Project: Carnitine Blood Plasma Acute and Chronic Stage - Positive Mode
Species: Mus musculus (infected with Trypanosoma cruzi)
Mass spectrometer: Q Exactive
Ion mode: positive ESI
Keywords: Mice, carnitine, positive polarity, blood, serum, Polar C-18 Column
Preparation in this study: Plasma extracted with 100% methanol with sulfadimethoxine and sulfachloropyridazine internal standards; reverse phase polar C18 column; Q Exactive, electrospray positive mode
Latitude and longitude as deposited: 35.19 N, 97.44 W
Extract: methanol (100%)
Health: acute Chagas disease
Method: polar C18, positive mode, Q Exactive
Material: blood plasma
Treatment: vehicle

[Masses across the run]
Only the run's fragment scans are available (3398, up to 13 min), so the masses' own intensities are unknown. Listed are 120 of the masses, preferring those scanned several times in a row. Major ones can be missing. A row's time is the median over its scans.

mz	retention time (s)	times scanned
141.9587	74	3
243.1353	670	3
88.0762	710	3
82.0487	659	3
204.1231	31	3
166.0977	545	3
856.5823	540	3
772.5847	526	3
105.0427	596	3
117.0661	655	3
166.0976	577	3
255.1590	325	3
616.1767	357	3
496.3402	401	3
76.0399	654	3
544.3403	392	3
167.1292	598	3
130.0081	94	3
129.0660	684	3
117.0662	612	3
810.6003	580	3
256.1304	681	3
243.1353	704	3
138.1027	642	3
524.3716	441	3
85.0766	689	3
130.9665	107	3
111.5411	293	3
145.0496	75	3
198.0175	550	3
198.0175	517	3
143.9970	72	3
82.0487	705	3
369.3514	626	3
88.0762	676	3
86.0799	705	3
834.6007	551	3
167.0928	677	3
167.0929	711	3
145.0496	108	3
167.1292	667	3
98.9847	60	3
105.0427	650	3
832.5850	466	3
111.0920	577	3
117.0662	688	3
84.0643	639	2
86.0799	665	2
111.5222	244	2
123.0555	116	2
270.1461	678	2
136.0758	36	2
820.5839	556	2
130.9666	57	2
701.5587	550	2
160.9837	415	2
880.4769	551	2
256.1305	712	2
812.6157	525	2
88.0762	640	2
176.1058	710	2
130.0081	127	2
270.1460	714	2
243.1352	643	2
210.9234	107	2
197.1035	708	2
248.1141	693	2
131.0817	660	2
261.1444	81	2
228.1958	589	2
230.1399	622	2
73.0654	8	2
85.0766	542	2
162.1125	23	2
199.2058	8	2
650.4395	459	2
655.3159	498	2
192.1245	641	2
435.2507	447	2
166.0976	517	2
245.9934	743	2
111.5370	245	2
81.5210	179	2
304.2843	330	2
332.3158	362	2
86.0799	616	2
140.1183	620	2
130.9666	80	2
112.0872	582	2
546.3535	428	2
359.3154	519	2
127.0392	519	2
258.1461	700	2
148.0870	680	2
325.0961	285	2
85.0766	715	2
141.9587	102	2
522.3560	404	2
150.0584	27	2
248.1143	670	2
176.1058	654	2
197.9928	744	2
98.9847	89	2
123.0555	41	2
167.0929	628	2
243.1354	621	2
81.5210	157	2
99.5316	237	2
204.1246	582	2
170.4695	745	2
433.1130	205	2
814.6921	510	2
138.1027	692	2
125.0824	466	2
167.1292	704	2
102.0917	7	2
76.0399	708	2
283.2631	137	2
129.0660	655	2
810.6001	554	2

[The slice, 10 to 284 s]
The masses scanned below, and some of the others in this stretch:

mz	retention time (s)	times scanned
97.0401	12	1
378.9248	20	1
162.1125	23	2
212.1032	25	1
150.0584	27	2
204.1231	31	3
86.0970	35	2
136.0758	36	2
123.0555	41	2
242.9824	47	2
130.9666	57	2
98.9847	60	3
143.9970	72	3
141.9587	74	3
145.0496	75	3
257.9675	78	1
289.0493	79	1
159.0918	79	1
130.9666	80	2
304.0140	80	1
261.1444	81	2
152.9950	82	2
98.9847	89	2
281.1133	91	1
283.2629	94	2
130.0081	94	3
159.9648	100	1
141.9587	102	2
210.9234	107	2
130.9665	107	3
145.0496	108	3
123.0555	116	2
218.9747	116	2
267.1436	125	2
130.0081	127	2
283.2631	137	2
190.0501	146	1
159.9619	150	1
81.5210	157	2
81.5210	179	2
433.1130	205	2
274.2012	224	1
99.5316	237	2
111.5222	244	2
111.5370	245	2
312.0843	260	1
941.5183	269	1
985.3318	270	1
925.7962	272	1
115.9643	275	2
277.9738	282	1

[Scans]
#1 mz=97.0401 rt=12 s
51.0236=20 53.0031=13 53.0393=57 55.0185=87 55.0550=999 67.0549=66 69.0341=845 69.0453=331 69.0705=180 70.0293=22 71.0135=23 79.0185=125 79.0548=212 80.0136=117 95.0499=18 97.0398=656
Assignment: Ion formula probably C4H5N2O+. This ion alone may not settle the call.

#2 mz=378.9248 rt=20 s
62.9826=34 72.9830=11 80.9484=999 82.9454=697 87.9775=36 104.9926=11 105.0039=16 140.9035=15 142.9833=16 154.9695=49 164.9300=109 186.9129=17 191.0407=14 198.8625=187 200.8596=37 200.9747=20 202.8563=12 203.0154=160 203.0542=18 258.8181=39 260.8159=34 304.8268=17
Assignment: Reads as inorganic or metal-containing ion.

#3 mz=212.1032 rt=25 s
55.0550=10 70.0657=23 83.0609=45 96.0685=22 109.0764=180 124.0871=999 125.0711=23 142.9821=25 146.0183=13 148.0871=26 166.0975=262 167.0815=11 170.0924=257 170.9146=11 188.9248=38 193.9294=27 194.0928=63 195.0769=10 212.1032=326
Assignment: [M+H]+ of C9H13N3O3; best candidate, uncertain: N-Acetyl-1-methyl-histidine, CC(=O)NC(Cc1cn(C)cn1)C(=O)O. Class: Carboxylic acids and derivatives.
Annotated peaks:
83.0609 = C4H7N2+
109.0764 = C6H9N2+
124.0871 = C6H10N3+
166.0975 = C8H12N3O+
170.0924 = C7H12N3O2+
194.0928 = C9H12N3O2+
212.1032 = precursor
Ranked candidates for C9H13N3O3 [M+H]+:
N-Acetyl-1-methyl-histidine, CC(=O)NC(Cc1cn(C)cn1)C(=O)O: 52%
N-Acetyl-3-methylhistidine, CC(=O)NC(Cc1cncn1C)C(=O)O: 5%
something else: 43%

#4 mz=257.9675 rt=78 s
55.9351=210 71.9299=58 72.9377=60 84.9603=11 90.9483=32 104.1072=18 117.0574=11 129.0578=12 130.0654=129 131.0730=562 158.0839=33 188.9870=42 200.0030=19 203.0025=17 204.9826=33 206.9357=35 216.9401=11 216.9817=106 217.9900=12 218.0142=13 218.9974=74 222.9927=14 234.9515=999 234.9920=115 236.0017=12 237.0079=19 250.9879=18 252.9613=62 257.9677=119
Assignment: Reads as inorganic or metal-containing ion.

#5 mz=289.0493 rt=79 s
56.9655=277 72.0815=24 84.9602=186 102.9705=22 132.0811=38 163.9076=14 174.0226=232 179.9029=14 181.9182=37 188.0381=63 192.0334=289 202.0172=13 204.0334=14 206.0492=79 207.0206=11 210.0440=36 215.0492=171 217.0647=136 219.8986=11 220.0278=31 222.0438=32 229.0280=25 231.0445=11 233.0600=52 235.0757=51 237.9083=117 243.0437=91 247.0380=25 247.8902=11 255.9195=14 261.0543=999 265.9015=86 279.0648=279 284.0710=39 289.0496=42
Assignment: Losses from the precursor: CO to 261.0543, C2H2O3 to 215.0492. Formula candidates: C10H13N2O6S+ 0.62. Top candidate: [M+H]+ of C10H12N2O6S. Assuming C10H13N2O6S+: fragment formulas: 261.0543 C9H13N2O5S+, 243.0437 C9H11N2O4S+, 233.0600 C8H13N2O4S+, 217.0647 C8H13N2O3S+, 215.0492 C8H11N2O3S+, 206.0492 C7H12NO4S+, 192.0334 C6H10NO4S+, 188.0381 C7H10NO3S+, 174.0226 C6H8NO3S+. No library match.

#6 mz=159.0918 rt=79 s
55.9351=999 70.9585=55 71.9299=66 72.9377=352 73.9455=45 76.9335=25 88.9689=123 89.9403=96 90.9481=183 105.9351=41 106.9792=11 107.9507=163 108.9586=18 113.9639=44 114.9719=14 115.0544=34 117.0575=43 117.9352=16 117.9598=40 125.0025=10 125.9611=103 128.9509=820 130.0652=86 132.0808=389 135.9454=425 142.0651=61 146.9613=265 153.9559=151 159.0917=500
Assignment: Reads as inorganic or metal-containing ion.

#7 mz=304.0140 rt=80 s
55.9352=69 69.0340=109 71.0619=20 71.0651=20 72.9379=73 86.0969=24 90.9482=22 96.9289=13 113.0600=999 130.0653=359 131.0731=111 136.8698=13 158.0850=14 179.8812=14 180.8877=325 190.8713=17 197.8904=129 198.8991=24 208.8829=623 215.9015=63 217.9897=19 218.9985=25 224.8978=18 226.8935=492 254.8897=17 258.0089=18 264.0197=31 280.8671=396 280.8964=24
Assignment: Ion formula probably C12H12Cl2NO4+. Much of the strong signal is not assigned to this ion.

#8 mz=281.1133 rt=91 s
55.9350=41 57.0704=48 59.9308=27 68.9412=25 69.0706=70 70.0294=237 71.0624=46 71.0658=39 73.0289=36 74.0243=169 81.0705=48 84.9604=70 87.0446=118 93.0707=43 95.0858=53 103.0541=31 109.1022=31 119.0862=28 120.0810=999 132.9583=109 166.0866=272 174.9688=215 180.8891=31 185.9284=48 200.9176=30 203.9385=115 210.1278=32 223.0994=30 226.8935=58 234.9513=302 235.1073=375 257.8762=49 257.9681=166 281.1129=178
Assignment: Tentatively Asp-Phe, NC(CC(=O)O)C(=O)NC(Cc1ccccc1)C(=O)O or a related isomer (C13H16N2O5, [M+H]+).
Annotated peaks:
57.0704 = C4H9+
69.0706 = C5H9+
70.0294 = C3H4NO+
74.0243 = C2H4NO2+
81.0705 = C6H9+
87.0446 = C4H7O2+
93.0707 = C7H9+
95.0858 = C7H11+
120.0810 = C8H10N+
166.0866 = C9H12NO2+
235.1073 = C12H15N2O3+
281.1129 = precursor
Ranked candidates for C13H16N2O5 [M+H]+:
Asp-Phe, NC(CC(=O)O)C(=O)NC(Cc1ccccc1)C(=O)O: 46%
beta-aspartyl-phenylalanine, NC(CC(=O)NC(Cc1ccccc1)C(=O)O)C(=O)O: 15%
H-phe-asp-oh, NC(Cc1ccccc1)C(=O)NC(CC(=O)O)C(=O)O: 12%
something else: 27%

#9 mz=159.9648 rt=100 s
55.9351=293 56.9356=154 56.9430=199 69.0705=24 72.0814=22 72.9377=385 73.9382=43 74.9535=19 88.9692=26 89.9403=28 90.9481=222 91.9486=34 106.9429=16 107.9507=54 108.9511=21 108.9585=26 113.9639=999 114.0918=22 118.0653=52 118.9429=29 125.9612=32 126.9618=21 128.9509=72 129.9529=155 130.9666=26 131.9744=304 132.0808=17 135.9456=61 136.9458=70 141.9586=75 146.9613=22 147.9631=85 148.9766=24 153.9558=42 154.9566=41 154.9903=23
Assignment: Reads as inorganic or metal-containing ion.

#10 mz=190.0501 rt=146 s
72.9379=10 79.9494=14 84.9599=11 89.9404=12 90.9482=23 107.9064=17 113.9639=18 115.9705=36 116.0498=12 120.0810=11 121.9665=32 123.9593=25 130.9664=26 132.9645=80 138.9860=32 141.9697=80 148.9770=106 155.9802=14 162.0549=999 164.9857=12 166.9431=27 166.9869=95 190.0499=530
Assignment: Ion C10H8NO3+, likely [M+H]+ of C10H7NO3; structure open. This scan alone may not settle the call.
Annotated peaks:
162.0549 = C9H8NO2+
190.0499 = precursor
Ranked candidates for C10H7NO3 [M+H]+:
Kynurenic acid, O=C(O)c1cc(=O)c2ccccc2[nH]1: 27%
8-amino-4-hydroxynaphthalene-1,2-dione, Nc1cccc2c1C(=O)C(=O)C=C2O: 3%
(4-oxo-1H-quinolin-2-yl) formate, O=COc1cc(=O)c2ccccc2[nH]1: 3%
something else: 67%

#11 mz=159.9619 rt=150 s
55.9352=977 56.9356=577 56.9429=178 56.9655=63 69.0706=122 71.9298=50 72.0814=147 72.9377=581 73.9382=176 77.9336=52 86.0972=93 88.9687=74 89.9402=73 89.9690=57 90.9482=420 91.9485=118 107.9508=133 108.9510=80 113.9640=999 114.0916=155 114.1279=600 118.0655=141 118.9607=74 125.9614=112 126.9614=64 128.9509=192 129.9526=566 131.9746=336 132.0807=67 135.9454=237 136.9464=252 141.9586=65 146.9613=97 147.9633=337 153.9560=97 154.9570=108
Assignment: Reads as inorganic or metal-containing ion.

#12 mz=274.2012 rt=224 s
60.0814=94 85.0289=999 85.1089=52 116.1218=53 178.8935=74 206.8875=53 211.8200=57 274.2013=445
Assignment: Ion formula probably C14H28NO4+. Class: Fatty Acyls.
Annotated peaks:
60.0814 = C3H10N+
85.0289 = C4H5O2+
274.2013 = precursor

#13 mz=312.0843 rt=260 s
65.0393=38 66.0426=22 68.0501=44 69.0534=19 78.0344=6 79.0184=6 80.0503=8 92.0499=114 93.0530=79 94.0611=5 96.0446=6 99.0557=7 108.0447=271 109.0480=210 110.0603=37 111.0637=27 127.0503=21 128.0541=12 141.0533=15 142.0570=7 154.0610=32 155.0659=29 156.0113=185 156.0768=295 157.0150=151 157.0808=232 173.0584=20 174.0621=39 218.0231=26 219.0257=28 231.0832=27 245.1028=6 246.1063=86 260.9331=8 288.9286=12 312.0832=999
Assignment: [M+H]+ of C12H14N4O4S; best candidate, uncertain: Sulfadimethoxine, COc1cc(NS(=O)(=O)c2ccc(N)cc2)nc(OC)n1. What was isolated is the M+1 isotope of that ion.

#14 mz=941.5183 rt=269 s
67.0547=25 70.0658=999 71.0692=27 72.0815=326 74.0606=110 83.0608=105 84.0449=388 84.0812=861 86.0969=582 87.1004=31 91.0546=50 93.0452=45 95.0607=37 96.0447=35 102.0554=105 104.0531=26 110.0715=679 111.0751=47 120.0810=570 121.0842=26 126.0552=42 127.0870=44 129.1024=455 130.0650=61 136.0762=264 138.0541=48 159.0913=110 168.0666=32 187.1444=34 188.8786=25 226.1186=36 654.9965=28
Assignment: Small ions: 136.0762 C8H10NO+, 130.0650 C9H8N+, 120.0810 C8H10N+, 110.0715 C5H8N3+, 102.0554 C4H8NO2+, 86.0969 C5H12N+, 84.0812 C5H10N+, 84.0449 C4H6NO+, 83.0608 C4H7N2+, 74.0606 C3H8NO+, 72.0815 C4H10N+, 70.0658 C4H8N+. Possible markers: 136.0762 (tyrosine immonium), 120.0810 (phenylalanine immonium), 110.0715 (histidine immonium). No formula scored well. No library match.

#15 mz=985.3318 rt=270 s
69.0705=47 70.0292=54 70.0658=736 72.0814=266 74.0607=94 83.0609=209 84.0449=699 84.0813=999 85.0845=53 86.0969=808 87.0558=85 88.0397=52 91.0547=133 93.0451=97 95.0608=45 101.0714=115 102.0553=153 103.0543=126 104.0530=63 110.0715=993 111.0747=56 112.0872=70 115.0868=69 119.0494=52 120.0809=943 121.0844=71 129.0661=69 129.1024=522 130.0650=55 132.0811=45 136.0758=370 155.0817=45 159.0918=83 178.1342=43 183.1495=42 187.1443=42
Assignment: Small ions: 159.0918 C10H11N2+, 130.0650 C9H8N+, 129.0661 C5H9N2O2+, 120.0809 C8H10N+, 115.0868 C5H11N2O+, 112.0872 C5H10N3+, 110.0715 C5H8N3+, 103.0543 C8H7+, 102.0553 C4H8NO2+, 101.0714 C4H9N2O+, 93.0451 C5H5N2+, 91.0547 C7H7+, 88.0397 C3H6NO2+, 87.0558 C3H7N2O+, 86.0969 C5H12N+, 84.0813 C5H10N+, 84.0449 C4H6NO+, 83.0609 C4H7N2+, 74.0607 C3H8NO+, 72.0814 C4H10N+, 70.0658 C4H8N+, 70.0292 C3H4NO+. Possible markers: 120.0809 (phenylalanine immonium), 110.0715 (histidine immonium), 86.0969 (leucine or isoleucine immonium). No formula scored well. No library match.

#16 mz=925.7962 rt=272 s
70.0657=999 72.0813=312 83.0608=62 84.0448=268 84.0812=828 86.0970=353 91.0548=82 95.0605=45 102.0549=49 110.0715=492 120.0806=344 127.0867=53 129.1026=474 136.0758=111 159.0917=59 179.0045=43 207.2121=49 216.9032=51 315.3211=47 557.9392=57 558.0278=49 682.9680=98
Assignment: Small ions: 159.0917 C10H11N2+, 129.1026 C6H13N2O+, 120.0806 C8H10N+, 110.0715 C5H8N3+, 91.0548 C7H7+, 86.0970 C5H12N+, 84.0812 C5H10N+, 84.0448 C4H6NO+, 83.0608 C4H7N2+, 72.0813 C4H10N+, 70.0657 C4H8N+. Possible markers: 120.0806 (phenylalanine immonium), 110.0715 (histidine immonium), 86.0970 (leucine or isoleucine immonium). No formula scored well. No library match.

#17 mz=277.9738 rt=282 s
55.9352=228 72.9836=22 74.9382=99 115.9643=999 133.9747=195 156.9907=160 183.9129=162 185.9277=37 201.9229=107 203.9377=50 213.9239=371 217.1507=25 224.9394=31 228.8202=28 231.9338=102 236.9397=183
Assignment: Reads as inorganic or metal-containing ion.

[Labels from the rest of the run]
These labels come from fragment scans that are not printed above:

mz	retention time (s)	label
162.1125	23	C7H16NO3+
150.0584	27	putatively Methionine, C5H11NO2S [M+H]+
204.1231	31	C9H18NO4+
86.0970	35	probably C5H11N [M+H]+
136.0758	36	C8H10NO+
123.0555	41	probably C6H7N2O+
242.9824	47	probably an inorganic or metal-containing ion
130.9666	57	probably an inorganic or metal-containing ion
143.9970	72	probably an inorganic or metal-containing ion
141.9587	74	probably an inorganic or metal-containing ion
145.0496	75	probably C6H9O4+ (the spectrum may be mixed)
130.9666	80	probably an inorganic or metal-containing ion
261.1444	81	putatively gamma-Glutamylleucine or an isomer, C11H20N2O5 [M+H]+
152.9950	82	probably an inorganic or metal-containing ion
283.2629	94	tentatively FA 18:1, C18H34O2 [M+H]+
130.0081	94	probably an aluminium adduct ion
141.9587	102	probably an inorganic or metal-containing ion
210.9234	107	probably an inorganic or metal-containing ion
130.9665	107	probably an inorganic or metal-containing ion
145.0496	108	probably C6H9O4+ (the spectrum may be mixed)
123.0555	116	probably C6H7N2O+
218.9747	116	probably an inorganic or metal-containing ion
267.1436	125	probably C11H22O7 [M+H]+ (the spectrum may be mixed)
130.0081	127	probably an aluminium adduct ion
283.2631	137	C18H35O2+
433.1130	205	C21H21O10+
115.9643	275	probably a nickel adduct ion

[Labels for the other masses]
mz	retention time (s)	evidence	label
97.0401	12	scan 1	tentatively C4H5N2O+
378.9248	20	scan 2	probably an inorganic or metal-containing ion
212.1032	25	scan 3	tentatively N-Acetyl-1-methyl-histidine, C9H13N3O3 [M+H]+
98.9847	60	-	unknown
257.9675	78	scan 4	probably an inorganic or metal-containing ion
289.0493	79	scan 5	unknown
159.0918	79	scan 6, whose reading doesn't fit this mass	unknown
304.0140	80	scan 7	tentatively C12H12Cl2NO4+ (the spectrum may be mixed)
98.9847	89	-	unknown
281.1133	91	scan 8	tentatively Asp-Phe or an isomer, C13H16N2O5 [M+H]+
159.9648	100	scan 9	probably an inorganic or metal-containing ion
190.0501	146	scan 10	probably C10H7NO3 [M+H]+
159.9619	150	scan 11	probably an inorganic or metal-containing ion
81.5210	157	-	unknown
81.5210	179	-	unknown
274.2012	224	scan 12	tentatively C14H28NO4+
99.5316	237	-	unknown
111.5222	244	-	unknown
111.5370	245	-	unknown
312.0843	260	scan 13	perhaps an isotope peak of C12H15N4O4S+
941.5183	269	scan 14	unknown
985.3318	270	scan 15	unknown
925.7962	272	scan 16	unknown
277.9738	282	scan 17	probably an inorganic or metal-containing ion